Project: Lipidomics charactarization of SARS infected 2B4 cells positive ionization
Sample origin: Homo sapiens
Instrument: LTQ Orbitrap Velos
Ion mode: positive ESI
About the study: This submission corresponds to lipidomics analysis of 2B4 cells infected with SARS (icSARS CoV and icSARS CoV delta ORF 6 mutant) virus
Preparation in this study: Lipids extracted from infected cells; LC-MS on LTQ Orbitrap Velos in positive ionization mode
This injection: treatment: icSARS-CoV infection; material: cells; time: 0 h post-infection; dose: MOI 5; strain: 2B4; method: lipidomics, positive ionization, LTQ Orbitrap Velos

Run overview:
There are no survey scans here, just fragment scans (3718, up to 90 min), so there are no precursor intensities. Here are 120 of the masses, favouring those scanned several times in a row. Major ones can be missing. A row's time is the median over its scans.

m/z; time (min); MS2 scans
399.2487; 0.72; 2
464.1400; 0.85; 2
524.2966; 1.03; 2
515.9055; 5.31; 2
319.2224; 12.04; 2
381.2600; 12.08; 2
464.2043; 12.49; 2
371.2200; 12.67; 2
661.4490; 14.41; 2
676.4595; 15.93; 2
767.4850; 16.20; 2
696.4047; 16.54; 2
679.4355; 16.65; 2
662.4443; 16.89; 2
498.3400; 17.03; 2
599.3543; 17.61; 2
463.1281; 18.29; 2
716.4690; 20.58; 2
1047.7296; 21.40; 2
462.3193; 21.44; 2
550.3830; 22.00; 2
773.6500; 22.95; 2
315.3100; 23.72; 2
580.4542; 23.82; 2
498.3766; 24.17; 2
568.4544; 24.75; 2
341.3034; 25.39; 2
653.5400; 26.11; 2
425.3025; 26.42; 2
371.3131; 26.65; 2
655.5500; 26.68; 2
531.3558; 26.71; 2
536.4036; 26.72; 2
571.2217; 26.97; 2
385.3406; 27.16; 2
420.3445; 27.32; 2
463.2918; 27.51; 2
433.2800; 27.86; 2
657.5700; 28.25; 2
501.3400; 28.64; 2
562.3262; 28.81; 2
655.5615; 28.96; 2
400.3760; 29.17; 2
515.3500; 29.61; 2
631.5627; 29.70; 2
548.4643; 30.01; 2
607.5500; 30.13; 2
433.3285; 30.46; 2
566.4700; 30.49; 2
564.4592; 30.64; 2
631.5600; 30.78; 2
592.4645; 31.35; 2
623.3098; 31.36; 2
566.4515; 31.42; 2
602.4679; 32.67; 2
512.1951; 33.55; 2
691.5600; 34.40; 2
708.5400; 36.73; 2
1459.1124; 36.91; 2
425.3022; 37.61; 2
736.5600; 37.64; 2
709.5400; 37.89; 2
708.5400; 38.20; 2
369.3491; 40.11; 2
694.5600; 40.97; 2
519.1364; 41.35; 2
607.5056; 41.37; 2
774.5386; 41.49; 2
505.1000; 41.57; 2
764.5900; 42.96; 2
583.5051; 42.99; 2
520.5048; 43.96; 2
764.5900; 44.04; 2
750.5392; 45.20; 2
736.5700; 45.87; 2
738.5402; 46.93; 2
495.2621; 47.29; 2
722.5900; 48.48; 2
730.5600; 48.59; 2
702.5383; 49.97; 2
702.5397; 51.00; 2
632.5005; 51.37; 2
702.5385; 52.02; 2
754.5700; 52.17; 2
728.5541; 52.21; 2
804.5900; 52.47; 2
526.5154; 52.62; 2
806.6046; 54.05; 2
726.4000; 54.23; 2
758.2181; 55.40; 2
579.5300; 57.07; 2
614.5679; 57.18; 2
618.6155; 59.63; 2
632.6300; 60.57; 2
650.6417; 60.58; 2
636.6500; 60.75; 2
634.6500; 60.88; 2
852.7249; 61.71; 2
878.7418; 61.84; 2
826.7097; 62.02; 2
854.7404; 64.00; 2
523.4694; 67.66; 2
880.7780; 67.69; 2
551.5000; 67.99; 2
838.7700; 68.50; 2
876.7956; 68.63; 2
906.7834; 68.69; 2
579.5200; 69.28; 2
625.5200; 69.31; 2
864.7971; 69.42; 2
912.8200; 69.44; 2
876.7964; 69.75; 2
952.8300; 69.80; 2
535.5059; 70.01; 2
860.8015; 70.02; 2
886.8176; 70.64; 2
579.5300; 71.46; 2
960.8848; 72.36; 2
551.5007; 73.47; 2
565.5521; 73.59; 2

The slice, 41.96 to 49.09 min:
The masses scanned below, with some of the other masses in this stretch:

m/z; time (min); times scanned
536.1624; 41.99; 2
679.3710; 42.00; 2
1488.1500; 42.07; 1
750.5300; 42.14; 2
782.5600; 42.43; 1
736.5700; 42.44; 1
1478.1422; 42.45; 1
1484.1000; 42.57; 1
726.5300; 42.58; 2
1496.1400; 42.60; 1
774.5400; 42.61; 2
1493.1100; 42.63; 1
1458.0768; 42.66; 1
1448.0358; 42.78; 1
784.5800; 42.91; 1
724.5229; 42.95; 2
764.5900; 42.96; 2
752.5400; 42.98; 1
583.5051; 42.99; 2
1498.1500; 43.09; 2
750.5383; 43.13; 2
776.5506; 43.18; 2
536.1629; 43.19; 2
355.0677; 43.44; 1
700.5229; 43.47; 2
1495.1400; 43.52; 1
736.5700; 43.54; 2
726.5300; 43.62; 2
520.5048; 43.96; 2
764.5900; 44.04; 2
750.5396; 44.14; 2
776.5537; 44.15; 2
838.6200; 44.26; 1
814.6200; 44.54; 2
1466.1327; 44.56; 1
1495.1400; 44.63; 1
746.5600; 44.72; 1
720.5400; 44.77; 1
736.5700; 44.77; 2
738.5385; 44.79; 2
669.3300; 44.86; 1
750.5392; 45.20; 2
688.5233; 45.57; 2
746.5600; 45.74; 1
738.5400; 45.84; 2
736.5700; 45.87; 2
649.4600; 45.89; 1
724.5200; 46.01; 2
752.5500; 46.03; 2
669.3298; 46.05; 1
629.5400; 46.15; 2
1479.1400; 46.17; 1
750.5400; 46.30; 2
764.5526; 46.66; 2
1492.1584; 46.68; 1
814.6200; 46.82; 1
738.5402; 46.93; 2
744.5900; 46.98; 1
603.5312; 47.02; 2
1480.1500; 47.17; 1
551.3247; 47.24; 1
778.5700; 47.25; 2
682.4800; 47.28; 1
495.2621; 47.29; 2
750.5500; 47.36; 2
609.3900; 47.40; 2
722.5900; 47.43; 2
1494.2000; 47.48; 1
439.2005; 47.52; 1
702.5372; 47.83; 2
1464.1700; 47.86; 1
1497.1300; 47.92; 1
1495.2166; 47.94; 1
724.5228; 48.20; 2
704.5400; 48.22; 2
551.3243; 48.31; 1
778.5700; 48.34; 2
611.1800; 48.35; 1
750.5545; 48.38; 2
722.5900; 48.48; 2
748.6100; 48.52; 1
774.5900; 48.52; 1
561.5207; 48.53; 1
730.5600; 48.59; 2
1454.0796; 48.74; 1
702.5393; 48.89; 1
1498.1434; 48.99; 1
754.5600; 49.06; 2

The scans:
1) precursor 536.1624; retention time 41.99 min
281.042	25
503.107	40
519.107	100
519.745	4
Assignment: Reads as siloxane background ion. This scan alone may not settle the call. Estimated probability 0.93.

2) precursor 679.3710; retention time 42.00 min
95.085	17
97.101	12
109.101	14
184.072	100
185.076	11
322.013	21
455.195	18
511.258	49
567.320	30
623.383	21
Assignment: Small ions: 109.101 C8H13+, 97.101 C7H13+, 95.085 C7H11+. Tentative formulas, best first: C42H51N2O6+ 0.08. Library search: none.

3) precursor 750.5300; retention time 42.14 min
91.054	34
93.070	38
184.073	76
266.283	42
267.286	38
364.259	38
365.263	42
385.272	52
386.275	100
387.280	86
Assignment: Small ions: 93.070 C7H9+, 91.054 C7H7+. Commonly read as 91.054 (benzyl or tropylium), though other structures fit. Formula: undetermined. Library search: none.

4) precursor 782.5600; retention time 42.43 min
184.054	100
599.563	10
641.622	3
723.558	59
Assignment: Ion formula probably C42H82NNaO8P+. This scan alone may not settle the call.

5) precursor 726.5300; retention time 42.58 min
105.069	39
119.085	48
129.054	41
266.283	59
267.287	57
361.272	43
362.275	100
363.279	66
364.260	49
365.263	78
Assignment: Ion formula probably C41H75NO7P+. What was isolated is the M+2 isotope of that ion. Estimated probability 0.80.

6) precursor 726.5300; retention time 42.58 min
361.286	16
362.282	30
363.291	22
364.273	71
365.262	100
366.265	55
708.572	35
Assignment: Ion formula probably C41H75NO7P+. What was isolated is the M+2 isotope of that ion.

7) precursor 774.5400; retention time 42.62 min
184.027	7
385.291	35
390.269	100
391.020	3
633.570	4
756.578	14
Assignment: Ion formula probably C45H77NO7P+. This scan alone may not settle the call.

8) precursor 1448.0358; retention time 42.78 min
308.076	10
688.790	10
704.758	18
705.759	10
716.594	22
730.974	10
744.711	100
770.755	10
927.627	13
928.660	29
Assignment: Composition C82H149N2O14P2+; not identified further. Another ion of the same compound would help confirm this. Much of the strong signal is not assigned to this ion.

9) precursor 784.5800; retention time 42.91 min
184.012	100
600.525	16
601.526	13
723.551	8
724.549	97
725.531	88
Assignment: Likely formula C44H82NO8P ([M+H]+, ion C44H83NO8P+). This scan alone may not settle the call. Estimated probability 0.77.
Peaks: 725.531 C41H76NO7P+•

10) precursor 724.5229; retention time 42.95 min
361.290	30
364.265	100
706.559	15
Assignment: Ion formula probably C41H75NO7P+. This scan alone may not settle the call.

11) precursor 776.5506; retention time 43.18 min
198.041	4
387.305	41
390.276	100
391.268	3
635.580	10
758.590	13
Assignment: Composition C45H79NO7P+; not identified further. This scan alone may not settle the call. Estimated probability 0.96.

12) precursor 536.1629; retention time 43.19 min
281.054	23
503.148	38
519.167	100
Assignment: Reads as siloxane background ion. This scan alone may not settle the call. Estimated probability 0.93.

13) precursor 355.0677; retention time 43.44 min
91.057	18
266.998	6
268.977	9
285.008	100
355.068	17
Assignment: Reads as siloxane background ion. Estimated probability 0.95.

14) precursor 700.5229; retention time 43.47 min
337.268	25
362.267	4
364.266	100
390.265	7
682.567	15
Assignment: Composition C39H75NO7P+; not identified further. This scan alone may not settle the call.

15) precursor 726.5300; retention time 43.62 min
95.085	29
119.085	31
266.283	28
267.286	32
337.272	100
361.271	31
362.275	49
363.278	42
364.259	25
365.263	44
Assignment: Small ions: 119.085 C9H11+, 95.085 C7H11+. Formula: undetermined. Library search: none.

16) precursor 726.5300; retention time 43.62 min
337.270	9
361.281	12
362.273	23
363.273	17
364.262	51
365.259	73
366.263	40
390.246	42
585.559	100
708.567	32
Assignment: Ion formula probably C41H75NO7P+. What was isolated is the M+2 isotope of that ion. Estimated probability 0.68.

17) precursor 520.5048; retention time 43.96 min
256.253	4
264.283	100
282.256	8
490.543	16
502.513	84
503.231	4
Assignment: Composition C34H66NO2+; not identified further. This scan alone may not settle the call.

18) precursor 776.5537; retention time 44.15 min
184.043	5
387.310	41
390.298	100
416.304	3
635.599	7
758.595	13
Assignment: Composition C45H79NO7P+; not identified further. This scan alone may not settle the call. Estimated probability 0.97.
Peaks: 390.298 C24H40NO3+

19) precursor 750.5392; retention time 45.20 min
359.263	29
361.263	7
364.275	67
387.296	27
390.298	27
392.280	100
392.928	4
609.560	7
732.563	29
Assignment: Ion formula probably C43H77NO7P+. This scan alone may not settle the call. Estimated probability 0.76.
Peaks: 390.298 C24H40NO3+; 392.280 C23H38NO4+; 609.560 C42H73O2+

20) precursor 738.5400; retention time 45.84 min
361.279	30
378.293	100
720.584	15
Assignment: Composition C42H77NO7P+; not identified further. This scan alone may not settle the call.

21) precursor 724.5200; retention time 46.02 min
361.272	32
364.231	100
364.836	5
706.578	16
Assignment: Ion formula probably C41H75NO7P+.

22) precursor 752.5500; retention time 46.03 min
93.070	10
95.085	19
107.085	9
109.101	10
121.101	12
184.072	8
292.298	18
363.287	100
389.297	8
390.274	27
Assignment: Small ions: 121.101 C9H13+, 109.101 C8H13+, 107.085 C8H11+, 95.085 C7H11+, 93.070 C7H9+. Formula: undetermined. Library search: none.

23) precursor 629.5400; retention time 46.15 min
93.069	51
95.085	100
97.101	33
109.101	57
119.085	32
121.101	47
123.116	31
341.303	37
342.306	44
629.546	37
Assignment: Small ions: 123.116 C9H15+, 121.101 C9H13+, 119.085 C9H11+, 109.101 C8H13+, 97.101 C7H13+, 95.085 C7H11+, 93.069 C7H9+. Tentative formulas, best first: C36H73N2O6+ 0.12. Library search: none.

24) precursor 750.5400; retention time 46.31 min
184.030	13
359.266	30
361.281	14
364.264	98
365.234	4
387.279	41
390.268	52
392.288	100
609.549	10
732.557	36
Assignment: Composition C43H77NO7P+; not identified further.

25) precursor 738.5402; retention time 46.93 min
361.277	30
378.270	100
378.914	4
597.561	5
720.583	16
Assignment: Ion formula probably C42H77NO7P+.

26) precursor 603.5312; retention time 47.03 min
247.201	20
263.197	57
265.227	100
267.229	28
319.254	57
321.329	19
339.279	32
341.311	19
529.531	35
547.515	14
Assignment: Composition C39H71O4+; not identified further. This scan alone may not settle the call. Much of the strong signal is not assigned to this ion.

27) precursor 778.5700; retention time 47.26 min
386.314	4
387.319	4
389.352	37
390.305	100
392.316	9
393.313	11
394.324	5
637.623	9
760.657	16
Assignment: Composition C45H81NO7P+; not identified further. This scan alone may not settle the call.

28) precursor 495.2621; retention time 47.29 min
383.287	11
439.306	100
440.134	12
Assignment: Composition C30H40O4P+; not identified further. This scan alone may not settle the call. Much of the strong signal is not assigned to this ion.

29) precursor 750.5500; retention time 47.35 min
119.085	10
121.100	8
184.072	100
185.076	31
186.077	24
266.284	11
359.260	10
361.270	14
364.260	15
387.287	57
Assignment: Small ions: 121.100 C9H13+, 119.085 C9H11+. Formula: undetermined. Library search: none.

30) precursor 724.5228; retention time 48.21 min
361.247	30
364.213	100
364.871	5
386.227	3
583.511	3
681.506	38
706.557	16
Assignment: Likely formula C41H74NO7P ([M+H]+, ion C41H75NO7P+). This scan alone may not settle the call. Estimated probability 0.80.
Peaks: 364.213 C21H33O3P+•; 681.506 C39H72NO6P+•

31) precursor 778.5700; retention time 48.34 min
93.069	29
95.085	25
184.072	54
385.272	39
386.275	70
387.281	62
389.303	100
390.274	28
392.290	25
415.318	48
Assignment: Ion formula probably C45H81NO7P+. Estimated probability 0.59.
Peaks: 93.069 C7H9+; 95.085 C7H11+; 184.072 C5H15NO4P+; 385.272 C25H37O3+; 389.303 C25H41O3+; 390.274 C20H41NO4P+; 392.290 C20H43NO4P+; 415.318 C27H43O3+

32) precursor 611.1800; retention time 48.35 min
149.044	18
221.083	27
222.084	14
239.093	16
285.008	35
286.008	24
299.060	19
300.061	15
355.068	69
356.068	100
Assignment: Reads as siloxane background ion. This scan alone may not settle the call. Estimated probability 0.91.

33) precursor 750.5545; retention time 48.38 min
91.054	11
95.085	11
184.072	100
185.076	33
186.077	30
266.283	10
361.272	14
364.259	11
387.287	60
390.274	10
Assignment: Small ions: 95.085 C7H11+, 91.054 C7H7+. Formula: undetermined. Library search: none.

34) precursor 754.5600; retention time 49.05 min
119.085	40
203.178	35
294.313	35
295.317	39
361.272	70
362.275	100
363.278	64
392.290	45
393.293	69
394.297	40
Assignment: Small ions: 119.085 C9H11+. Formula: undetermined. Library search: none.

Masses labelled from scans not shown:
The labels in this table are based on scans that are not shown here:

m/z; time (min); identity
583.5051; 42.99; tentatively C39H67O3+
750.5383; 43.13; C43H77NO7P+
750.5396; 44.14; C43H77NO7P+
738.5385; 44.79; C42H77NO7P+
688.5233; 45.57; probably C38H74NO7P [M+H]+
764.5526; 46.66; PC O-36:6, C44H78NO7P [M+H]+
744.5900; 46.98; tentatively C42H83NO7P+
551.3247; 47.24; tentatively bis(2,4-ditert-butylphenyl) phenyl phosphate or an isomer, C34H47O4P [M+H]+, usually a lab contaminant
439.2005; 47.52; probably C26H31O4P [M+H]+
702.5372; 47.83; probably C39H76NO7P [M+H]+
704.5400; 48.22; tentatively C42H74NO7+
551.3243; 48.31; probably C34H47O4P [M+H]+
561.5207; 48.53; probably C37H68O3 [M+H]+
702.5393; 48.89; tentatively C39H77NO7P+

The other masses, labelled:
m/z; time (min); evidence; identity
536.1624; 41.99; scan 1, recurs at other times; probably a siloxane background ion (perhaps background, or a peak's tail)
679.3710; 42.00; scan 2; unknown
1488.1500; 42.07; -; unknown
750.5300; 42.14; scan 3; unknown
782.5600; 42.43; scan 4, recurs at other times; tentatively C42H82NNaO8P+ (perhaps background, or a peak's tail)
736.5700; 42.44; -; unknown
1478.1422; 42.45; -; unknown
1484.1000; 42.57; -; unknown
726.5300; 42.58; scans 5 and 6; perhaps an isotope peak of C41H75NO7P+
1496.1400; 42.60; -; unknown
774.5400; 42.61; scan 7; tentatively C45H77NO7P+
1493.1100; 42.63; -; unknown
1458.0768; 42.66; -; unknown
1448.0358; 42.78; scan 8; probably C82H149N2O14P2+ (the spectrum may be mixed)
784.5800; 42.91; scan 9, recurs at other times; probably C44H82NO8P [M+H]+ (perhaps background, or a peak's tail)
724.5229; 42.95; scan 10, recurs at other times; tentatively C41H75NO7P+ (perhaps background, or a peak's tail)
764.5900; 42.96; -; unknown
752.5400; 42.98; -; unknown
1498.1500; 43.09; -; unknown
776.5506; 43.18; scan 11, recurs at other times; probably C45H79NO7P+ (perhaps background, or a peak's tail)
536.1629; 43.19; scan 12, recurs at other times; probably a siloxane background ion (perhaps background, or a peak's tail)
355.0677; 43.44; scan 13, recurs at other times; probably a siloxane background ion (perhaps background, or a peak's tail)
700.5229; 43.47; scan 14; probably C39H75NO7P+
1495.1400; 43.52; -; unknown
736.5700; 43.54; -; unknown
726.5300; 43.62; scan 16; perhaps an isotope peak of C41H75NO7P+
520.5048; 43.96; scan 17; probably C34H66NO2+
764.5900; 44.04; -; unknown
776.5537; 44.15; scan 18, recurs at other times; probably C45H79NO7P+ (perhaps background, or a peak's tail)
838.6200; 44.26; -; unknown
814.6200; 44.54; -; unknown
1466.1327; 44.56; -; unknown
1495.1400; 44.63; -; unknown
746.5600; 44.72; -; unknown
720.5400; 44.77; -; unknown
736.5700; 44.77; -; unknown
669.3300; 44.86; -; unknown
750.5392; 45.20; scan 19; tentatively C43H77NO7P+
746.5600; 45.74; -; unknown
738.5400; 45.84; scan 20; probably C42H77NO7P+
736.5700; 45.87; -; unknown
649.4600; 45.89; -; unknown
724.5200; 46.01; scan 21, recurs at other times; tentatively C41H75NO7P+ (perhaps background, or a peak's tail)
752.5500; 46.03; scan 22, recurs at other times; unknown (perhaps background, or a peak's tail)
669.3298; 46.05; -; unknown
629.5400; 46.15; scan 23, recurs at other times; unknown (perhaps background, or a peak's tail)
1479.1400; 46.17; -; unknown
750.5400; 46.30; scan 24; probably C43H77NO7P+
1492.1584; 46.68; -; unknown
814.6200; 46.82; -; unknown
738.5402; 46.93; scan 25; tentatively C42H77NO7P+
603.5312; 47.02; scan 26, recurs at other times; probably C39H71O4+ (the spectrum may be mixed) (perhaps background, or a peak's tail)
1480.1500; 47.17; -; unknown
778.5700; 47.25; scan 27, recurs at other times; probably C45H81NO7P+ (perhaps background, or a peak's tail)
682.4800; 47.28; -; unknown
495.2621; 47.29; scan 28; probably C30H40O4P+ (the spectrum may be mixed)
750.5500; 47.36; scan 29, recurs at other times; unknown (perhaps background, or a peak's tail)
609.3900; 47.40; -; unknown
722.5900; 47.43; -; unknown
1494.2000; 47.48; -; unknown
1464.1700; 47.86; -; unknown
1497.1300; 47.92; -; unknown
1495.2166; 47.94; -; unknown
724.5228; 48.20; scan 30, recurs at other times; probably C41H74NO7P [M+H]+ (perhaps background, or a peak's tail)
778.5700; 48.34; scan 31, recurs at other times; tentatively C45H81NO7P+ (perhaps background, or a peak's tail)
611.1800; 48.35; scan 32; probably a siloxane background ion
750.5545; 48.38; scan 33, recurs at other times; unknown (perhaps background, or a peak's tail)
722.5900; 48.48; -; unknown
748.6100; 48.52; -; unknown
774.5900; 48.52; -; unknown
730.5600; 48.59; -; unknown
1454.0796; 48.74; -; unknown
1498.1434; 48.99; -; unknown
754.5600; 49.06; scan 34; unknown